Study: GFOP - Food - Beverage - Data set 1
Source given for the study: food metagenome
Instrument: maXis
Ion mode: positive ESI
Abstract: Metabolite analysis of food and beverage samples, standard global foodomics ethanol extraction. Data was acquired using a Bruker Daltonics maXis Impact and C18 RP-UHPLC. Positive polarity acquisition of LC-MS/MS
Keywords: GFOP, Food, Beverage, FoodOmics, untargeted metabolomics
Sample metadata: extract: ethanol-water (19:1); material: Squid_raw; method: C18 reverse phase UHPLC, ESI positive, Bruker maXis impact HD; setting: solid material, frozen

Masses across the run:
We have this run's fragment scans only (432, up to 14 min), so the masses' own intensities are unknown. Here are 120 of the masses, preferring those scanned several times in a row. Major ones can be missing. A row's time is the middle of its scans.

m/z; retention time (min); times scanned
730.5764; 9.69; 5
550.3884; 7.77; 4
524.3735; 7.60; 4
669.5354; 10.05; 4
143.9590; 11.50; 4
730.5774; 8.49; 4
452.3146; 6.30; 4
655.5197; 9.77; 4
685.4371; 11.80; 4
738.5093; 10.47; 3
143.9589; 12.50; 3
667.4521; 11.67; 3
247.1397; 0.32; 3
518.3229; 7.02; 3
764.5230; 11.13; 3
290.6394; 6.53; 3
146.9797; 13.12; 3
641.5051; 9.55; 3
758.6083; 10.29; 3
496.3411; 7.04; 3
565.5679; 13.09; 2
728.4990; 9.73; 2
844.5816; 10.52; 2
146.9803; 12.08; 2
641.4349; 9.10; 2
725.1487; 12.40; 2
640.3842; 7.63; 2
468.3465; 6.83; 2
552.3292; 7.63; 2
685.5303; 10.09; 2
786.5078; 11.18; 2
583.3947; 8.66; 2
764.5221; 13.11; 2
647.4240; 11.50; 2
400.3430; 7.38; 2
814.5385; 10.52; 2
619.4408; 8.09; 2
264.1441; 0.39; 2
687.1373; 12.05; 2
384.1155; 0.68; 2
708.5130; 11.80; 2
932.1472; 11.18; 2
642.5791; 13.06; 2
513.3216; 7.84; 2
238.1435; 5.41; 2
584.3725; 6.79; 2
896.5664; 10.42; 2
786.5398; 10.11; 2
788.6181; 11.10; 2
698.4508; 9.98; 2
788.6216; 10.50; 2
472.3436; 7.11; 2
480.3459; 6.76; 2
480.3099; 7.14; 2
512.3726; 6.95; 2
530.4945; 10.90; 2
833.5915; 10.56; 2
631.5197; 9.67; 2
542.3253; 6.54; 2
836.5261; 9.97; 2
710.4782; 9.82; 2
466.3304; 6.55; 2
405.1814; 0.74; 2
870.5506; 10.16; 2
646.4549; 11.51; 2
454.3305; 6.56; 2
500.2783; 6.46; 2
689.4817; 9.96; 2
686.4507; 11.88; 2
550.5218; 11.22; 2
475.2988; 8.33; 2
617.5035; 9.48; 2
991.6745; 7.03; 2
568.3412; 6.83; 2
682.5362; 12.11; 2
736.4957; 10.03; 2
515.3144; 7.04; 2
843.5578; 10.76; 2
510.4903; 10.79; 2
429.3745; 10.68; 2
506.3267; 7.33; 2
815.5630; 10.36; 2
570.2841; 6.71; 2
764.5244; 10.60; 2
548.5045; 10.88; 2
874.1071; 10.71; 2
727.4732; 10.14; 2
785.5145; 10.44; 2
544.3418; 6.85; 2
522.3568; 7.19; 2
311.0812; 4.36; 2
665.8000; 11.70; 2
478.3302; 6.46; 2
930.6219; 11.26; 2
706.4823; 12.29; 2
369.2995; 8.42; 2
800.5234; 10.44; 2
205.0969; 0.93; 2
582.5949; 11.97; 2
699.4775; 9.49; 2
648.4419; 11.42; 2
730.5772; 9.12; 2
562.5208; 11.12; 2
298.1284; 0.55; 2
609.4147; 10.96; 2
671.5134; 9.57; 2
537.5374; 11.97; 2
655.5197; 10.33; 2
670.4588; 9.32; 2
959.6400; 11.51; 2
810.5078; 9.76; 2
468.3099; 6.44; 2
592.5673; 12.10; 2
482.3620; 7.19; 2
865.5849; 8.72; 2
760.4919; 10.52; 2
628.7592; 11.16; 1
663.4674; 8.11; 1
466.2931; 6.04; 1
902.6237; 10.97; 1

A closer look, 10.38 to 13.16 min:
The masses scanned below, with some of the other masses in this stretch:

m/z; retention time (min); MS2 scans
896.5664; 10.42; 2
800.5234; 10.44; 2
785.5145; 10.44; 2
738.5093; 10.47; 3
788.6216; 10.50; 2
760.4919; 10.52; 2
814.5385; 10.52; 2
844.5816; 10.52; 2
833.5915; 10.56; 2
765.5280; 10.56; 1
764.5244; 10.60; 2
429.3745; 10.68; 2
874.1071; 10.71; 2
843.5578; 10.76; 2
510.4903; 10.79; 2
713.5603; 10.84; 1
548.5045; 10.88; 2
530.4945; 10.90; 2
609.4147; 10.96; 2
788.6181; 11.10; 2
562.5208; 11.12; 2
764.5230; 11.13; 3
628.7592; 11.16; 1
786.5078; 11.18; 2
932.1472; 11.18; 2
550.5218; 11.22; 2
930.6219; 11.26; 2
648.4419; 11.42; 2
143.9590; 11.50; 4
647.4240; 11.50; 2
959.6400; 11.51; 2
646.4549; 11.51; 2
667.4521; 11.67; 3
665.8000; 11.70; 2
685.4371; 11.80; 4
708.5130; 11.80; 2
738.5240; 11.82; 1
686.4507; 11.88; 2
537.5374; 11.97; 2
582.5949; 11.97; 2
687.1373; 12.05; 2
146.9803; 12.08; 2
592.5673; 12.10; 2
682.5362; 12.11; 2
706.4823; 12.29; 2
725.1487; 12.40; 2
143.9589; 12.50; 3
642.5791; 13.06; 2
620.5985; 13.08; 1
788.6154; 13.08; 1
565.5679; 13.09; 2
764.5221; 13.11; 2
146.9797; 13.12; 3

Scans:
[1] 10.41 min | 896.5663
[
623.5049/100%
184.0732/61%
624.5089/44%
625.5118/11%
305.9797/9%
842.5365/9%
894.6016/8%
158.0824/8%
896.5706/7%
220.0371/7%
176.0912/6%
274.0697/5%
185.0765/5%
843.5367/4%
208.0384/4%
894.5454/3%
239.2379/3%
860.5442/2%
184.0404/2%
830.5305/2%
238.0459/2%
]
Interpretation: Best ion formula, uncertain: C48H83NO12P+. (p = 0.68).
Assigned peaks: 158.0824: C7H12NO3+; 176.0912: C7H14NO4+; 220.0371: C7H11NO5P+; 842.5365: C48H77NO9P+ (loss of 3 H2O); 843.5367: C45H80O12P+ (loss of C3H3N); 896.5706: C48H83NO12P+ (precursor)

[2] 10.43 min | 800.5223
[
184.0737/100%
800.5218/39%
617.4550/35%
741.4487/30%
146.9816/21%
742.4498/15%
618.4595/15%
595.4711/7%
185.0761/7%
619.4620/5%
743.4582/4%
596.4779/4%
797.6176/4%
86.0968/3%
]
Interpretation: The ion is C44H76NNaO8P+. (p = 0.98).
Assigned peaks: 146.9816: C2H5NaO4P+; 741.4487: C41H67NaO8P+ (loss of C3H9N); 800.5218: C44H76NNaO8P+ (precursor)

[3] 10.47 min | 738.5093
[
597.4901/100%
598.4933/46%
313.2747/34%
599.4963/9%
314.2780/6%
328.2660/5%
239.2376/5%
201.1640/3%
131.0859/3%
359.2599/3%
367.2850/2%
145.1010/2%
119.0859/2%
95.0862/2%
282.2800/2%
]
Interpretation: Level 3: PE 36:5 | C41H72NO8P | [M+H]+.
Assigned peaks: 239.2376: C16H31O+; 313.2747: C19H37O3+; 328.2660: C22H34NO+; 597.4901: C39H65O4+ (loss of C2H8NO4P)

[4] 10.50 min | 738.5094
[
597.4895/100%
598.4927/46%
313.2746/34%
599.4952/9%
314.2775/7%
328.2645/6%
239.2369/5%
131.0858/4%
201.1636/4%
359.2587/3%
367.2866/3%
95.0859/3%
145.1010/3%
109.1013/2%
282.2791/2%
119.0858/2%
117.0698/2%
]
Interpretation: Lipid: PE 36:5 (C41H72NO8P, [M+H]+).
Assigned peaks: 239.2369: C16H31O+; 313.2746: C19H37O3+; 328.2645: C22H34NO+; 597.4895: C39H65O4+ (loss of C2H8NO4P)

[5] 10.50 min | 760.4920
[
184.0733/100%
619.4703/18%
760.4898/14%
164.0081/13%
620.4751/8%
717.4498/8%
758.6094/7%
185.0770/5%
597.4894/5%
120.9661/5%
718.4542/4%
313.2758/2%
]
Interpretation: Appears at about the same time as scan 3, and the two masses fit one molecule, C41H72NO8P, as [M+H]+ there and [M+Na]+ here. The ion is then C41H72NNaO8P+.
Assigned peaks: 164.0081: C2H8NNaO4P+; 619.4703: C39H64NaO4+ (loss of C2H8NO4P); 717.4498: C39H67NaO8P+ (loss of C2H5N); 760.4898: C41H72NNaO8P+ (precursor)

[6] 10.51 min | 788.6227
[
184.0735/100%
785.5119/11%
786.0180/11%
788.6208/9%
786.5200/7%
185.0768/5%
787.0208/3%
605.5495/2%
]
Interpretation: [M+H]+ of PC 36:1, C44H86NO8P (rule-based lipid annotation).

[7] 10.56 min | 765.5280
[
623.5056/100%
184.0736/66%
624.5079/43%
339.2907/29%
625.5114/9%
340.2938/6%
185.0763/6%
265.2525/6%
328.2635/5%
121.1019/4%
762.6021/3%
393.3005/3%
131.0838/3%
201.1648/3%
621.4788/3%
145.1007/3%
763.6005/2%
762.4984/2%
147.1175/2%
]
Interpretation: The ion is C43H75NO8P+. What was isolated is the M+1 isotope of that ion. (p = 0.94)

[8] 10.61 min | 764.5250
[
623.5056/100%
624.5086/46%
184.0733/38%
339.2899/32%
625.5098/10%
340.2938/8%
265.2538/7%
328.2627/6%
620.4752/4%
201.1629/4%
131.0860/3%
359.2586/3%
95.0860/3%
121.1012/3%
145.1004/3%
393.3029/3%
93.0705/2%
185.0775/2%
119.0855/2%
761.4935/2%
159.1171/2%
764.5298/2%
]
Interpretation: The ion is C43H75NO8P+. (p = 0.99).
Assigned peaks: 265.2538: C18H33O+; 328.2627: C22H34NO+; 339.2899: C21H39O3+; 623.5056: C41H67O4+ (loss of C2H8NO4P); 764.5298: C43H75NO8P+ (precursor)

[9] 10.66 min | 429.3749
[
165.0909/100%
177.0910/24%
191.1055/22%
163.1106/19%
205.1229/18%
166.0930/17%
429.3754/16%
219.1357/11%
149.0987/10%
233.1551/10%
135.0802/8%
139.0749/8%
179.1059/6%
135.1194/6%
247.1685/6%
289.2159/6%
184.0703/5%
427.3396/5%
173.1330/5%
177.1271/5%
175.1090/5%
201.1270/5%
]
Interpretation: The ion is C29H49O2+. (p = 0.98).
Chance of each structure for C29H48O2 [M+H]+: 26% Cc1c(C)c2c(c(C)c1O)CCC(C)(C=CCC(C)CCCC(C)CCCC(C)C)O2; 74% something else
Assigned peaks: 135.0802: C9H11O+; 139.0749: C8H11O2+; 165.0909: C10H13O2+; 173.1330: C13H17+; 177.0910: C11H13O2+; 177.1271: C12H17O+; 179.1059: C11H15O2+; 201.1270: C14H17O+; 205.1229: C13H17O2+; 233.1551: C15H21O2+ (loss of C14H28); 247.1685: C16H23O2+ (loss of C13H26); 289.2159: C19H29O2+ (loss of C10H20); 429.3754: C29H49O2+ (precursor)

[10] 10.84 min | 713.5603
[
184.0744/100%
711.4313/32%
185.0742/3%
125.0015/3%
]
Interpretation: Ion C40H78N2O6P+, likely [M+H]+ of C40H77N2O6P; structure open. (p = 0.82)

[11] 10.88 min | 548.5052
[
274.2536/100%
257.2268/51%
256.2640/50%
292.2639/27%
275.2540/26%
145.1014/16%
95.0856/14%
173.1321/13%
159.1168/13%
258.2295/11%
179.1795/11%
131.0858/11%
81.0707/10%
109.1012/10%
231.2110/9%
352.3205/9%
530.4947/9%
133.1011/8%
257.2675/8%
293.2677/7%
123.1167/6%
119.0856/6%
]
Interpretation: Ion C35H66NO3+, likely [M+H]+ of C35H65NO3; structure open. (p = 0.98).
Assigned peaks: 81.0707: C6H9+; 95.0856: C7H11+; 109.1012: C8H13+; 119.0856: C9H11+; 123.1167: C9H15+; 131.0858: C10H11+; 133.1011: C10H13+; 145.1014: C11H13+; 159.1168: C12H15+; 173.1321: C13H17+; 179.1795: C13H23+; 231.2110: C17H27+; 256.2640: C16H34NO+; 257.2268: C19H29+; 274.2536: C19H32N+; 292.2639: C19H34NO+; 352.3205: C22H42NO2+ (loss of C13H24O); 530.4947: C35H64NO2+ (loss of H2O)

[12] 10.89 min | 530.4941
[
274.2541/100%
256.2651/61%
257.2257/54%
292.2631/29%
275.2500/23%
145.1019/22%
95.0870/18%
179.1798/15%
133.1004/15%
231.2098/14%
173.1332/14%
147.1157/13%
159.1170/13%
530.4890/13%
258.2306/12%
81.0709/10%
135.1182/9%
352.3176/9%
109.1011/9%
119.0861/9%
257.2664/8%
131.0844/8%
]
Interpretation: Elutes with scan 11, and together they fit one molecule, C35H65NO3, as [M+H]+ there and [M+H-H2O]+ here. Tentatively the lipid Cer 35:3;O2 (C35H65NO3, [M+H-H2O]+). (p = 0.57).
Assigned peaks: 81.0709: C6H9+; 109.1011: C8H13+; 119.0861: C9H11+; 133.1004: C10H13+; 145.1019: C11H13+; 159.1170: C12H15+; 173.1332: C13H17+; 179.1798: C13H23+; 231.2098: C17H27+; 256.2651: C16H34NO+; 257.2257: C19H29+; 274.2541: C19H32N+; 292.2631: C19H34NO+; 530.4890: C35H64NO2+ (precursor)

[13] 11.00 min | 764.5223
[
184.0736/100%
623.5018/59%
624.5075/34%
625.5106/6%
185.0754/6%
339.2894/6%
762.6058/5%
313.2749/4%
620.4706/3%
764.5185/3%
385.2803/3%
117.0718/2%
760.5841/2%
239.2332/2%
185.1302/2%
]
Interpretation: The ion is C43H75NO8P+. (p = 0.99).
Assigned peaks: 339.2894: C21H39O3+; 764.5185: C43H75NO8P+ (precursor)

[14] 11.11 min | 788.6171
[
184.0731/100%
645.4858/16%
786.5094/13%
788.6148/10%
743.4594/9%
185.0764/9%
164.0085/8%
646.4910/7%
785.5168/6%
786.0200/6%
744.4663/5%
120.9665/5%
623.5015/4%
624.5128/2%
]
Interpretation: [M+H]+ of PC 36:1, C44H86NO8P (rule-based lipid annotation).
Assigned peaks: 645.4858: C36H70O7P+ (loss of C8H17NO); 788.6148: C44H87NO8P+ (precursor)

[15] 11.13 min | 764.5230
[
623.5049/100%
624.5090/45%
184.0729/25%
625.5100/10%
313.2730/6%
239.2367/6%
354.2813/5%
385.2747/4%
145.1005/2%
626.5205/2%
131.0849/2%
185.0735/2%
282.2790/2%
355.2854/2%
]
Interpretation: The ion is C43H75NO8P+. (p = 0.99). Likely class: Glycerophospholipids.
Assigned peaks: 239.2367: C16H31O+; 313.2730: C19H37O3+; 354.2813: C24H36NO+; 623.5049: C41H67O4+ (loss of C2H8NO4P)

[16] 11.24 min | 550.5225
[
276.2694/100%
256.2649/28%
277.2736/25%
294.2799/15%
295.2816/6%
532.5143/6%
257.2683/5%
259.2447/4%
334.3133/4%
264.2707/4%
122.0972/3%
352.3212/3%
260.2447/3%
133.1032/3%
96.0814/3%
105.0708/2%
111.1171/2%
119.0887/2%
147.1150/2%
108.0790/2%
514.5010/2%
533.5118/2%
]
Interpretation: Tentatively the lipid Cer 35:2;O2 (C35H67NO3, [M+H]+). (p = 0.51).
Assigned peaks: 256.2649: C16H34NO+; 276.2694: C19H34N+; 294.2799: C19H36NO+

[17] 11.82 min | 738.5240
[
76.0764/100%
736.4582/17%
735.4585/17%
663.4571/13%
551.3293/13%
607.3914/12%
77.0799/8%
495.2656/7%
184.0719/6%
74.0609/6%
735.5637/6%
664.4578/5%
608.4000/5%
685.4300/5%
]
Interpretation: By mass alone: 76.0764 C3H10NO+, 74.0609 C3H8NO+. Formula: undetermined. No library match.

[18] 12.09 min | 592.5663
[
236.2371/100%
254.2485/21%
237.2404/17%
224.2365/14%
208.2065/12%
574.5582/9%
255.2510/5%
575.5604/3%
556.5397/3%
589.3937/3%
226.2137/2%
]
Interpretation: Tentatively the lipid Cer 38:2;O2 (C38H73NO3, [M+H]+). (p = 0.64).
Assigned peaks: 208.2065: C14H26N+; 224.2365: C15H30N+; 236.2371: C16H30N+; 254.2485: C16H32NO+; 574.5582: C38H72NO2+ (loss of H2O)

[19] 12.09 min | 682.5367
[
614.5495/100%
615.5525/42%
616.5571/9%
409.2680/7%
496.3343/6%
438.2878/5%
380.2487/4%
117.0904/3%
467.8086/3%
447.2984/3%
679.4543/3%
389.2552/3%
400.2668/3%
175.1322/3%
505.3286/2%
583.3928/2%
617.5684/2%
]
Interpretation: Reads as inorganic or metal-containing ion. (p = 0.80)

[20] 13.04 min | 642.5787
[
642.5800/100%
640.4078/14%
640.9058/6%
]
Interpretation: The ion is C40H77NNaO3+. This ion alone may not settle the call.

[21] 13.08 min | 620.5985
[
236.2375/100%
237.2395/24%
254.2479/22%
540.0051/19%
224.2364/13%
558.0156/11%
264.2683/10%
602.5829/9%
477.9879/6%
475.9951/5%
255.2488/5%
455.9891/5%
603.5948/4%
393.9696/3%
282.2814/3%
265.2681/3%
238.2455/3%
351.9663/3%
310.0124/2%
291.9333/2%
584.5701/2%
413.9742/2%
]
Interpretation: Tentatively the lipid Cer 40:2;O2 (C40H77NO3, [M+H]+). (p = 0.54).
Assigned peaks: 224.2364: C15H30N+; 236.2375: C16H30N+; 254.2479: C16H32NO+; 264.2683: C18H34N+

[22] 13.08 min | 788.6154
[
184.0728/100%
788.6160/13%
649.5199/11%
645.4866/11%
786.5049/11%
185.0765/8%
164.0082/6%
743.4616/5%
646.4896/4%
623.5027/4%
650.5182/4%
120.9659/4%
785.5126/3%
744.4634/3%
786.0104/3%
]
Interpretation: phosphatidylcholine; PC 36:1; C44H86NO8P; [M+H]+. Sum composition; the individual chains are not resolved.
Assigned peaks: 645.4866: C36H70O7P+ (loss of C8H17NO); 649.5199: C36H74O7P+ (loss of C8H13NO); 788.6160: C44H87NO8P+ (precursor)

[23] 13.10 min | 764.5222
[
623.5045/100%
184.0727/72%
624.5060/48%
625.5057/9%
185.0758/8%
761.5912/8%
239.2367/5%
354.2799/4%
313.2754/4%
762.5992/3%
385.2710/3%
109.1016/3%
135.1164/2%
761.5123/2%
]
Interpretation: The ion is C43H75NO8P+. (p = 0.99). Likely class: Glycerophospholipids.
Assigned peaks: 239.2367: C16H31O+; 354.2799: C24H36NO+; 623.5045: C41H67O4+ (loss of C2H8NO4P)

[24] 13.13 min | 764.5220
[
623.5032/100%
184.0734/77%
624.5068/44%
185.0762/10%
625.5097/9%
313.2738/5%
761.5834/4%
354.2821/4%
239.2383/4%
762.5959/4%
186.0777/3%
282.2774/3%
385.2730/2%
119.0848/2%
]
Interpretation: The ion is C43H75NO8P+. (p = 0.99). Likely class: Glycerophospholipids.
Assigned peaks: 239.2383: C16H31O+; 313.2738: C19H37O3+; 623.5032: C41H67O4+ (loss of C2H8NO4P)

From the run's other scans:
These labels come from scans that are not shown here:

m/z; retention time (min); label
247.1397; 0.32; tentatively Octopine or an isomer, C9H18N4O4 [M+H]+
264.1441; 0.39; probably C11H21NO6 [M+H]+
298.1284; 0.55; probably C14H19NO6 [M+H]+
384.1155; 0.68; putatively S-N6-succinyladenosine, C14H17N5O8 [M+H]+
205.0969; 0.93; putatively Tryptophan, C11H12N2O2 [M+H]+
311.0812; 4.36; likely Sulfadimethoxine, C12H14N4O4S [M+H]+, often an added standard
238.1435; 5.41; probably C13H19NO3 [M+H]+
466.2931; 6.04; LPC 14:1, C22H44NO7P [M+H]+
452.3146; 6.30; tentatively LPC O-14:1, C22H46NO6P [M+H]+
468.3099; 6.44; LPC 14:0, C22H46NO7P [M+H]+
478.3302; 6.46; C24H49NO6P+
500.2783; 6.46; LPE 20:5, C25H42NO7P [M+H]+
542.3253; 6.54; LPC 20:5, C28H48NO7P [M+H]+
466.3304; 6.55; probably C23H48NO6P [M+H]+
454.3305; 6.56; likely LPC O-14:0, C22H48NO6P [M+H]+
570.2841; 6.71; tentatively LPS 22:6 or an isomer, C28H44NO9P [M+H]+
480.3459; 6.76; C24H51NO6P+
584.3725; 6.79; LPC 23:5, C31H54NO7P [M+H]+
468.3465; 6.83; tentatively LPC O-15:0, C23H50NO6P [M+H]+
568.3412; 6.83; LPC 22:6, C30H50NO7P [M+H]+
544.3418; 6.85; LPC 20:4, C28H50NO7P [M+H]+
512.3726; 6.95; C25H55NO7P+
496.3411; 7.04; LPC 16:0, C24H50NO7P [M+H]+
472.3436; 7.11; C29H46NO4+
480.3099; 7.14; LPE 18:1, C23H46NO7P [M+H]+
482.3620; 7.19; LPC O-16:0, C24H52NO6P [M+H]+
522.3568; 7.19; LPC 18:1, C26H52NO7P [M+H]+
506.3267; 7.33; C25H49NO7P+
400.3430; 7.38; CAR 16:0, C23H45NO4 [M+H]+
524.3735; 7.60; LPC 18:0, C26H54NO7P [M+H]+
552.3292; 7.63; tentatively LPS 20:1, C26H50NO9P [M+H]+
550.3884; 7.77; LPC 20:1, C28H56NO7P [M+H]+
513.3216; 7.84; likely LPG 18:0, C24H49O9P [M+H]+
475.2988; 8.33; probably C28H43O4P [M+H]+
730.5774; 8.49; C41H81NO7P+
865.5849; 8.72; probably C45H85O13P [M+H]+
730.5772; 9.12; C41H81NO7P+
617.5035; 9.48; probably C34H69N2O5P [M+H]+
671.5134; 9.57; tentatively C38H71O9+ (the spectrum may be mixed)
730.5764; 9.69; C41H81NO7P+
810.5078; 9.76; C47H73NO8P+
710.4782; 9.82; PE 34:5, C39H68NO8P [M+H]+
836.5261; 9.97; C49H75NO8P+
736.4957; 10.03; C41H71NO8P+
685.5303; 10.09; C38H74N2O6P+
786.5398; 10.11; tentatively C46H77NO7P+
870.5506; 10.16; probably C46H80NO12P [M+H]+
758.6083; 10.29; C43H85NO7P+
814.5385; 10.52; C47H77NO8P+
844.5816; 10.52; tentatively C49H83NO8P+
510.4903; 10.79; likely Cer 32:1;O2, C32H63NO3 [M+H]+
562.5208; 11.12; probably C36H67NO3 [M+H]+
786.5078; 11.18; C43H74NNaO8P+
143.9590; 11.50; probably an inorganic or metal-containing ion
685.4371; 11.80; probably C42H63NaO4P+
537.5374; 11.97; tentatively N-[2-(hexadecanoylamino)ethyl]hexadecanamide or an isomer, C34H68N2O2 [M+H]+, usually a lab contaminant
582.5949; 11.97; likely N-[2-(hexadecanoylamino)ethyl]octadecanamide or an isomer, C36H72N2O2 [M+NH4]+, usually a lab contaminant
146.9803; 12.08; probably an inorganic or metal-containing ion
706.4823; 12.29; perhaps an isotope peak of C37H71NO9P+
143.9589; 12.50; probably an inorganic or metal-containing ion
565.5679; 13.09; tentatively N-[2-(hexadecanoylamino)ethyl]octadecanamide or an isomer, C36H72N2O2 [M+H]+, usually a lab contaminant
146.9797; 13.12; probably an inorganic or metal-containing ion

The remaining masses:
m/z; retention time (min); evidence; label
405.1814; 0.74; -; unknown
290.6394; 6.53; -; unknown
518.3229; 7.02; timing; probably [M+Na]+ of the molecule that gives 496.3411 (LPC 16:0)
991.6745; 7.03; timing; probably [2M+H]+ of the molecule that gives 496.3411 (LPC 16:0)
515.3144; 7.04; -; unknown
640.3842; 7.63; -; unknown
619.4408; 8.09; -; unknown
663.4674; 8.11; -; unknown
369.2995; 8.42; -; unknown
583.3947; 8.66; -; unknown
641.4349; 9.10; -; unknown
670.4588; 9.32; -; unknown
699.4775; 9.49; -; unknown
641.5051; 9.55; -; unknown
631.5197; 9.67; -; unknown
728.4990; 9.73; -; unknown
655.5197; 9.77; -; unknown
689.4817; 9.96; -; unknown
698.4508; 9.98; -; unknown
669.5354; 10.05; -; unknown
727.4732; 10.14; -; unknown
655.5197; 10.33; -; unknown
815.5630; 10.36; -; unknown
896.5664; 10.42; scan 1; tentatively C48H83NO12P+
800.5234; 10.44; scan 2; C44H76NNaO8P+
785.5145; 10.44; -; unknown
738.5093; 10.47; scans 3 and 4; PE 36:5, C41H72NO8P [M+H]+
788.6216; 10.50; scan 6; PC 36:1, C44H86NO8P [M+H]+
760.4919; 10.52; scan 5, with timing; probably [M+Na]+ of the molecule that gives 738.5093 (PE 36:5)
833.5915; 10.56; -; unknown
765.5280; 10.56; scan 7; perhaps an isotope peak of C43H75NO8P+
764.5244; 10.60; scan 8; C43H75NO8P+
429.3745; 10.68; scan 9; C29H49O2+
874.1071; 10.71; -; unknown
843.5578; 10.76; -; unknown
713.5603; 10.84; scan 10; probably C40H77N2O6P [M+H]+
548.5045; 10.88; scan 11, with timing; probably [M+H]+ of the molecule that gives 530.4945 (tentatively Cer 35:3;O2)
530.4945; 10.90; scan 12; tentatively Cer 35:3;O2, C35H65NO3 [M+H-H2O]+
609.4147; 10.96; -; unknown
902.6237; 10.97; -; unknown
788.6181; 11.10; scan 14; PC 36:1, C44H86NO8P [M+H]+
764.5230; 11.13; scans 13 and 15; C43H75NO8P+
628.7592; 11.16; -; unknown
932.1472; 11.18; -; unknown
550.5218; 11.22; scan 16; tentatively Cer 35:2;O2, C35H67NO3 [M+H]+
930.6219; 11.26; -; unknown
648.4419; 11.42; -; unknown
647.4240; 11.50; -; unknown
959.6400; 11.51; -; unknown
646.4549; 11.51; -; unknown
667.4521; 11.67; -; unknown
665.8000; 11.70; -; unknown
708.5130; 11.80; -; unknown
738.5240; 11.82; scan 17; unknown
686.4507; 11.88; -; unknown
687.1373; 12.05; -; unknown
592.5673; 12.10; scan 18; tentatively Cer 38:2;O2, C38H73NO3 [M+H]+
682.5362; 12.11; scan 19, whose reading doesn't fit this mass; unknown
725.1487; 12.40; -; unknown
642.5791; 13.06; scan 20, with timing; probably [M+Na]+ of the molecule that gives 620.5985 (tentatively Cer 40:2;O2)
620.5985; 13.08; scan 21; tentatively Cer 40:2;O2, C40H77NO3 [M+H]+
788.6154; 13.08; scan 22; PC 36:1, C44H86NO8P [M+H]+
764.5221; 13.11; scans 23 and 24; C43H75NO8P+

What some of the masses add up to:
- At 7.04 min, 3 masses probably come from one molecule, LPC 16:0 (C24H50NO7P): 496.3411 [M+H]+, 518.3229 [M+Na]+ and 991.6745 [2M+H]+.
- At 10.47 min, 2 masses probably come from one molecule, PE 36:5 (C41H72NO8P): 738.5093 [M+H]+ and 760.4919 [M+Na]+.
- At 10.90 min, 2 masses probably come from one molecule, tentatively Cer 35:3;O2 (C35H65NO3): 530.4945 [M+H-H2O]+ and 548.5045 [M+H]+.
- At 13.08 min, 2 masses probably come from one molecule, tentatively Cer 40:2;O2 (C40H77NO3): 620.5985 [M+H]+ and 642.5791 [M+Na]+.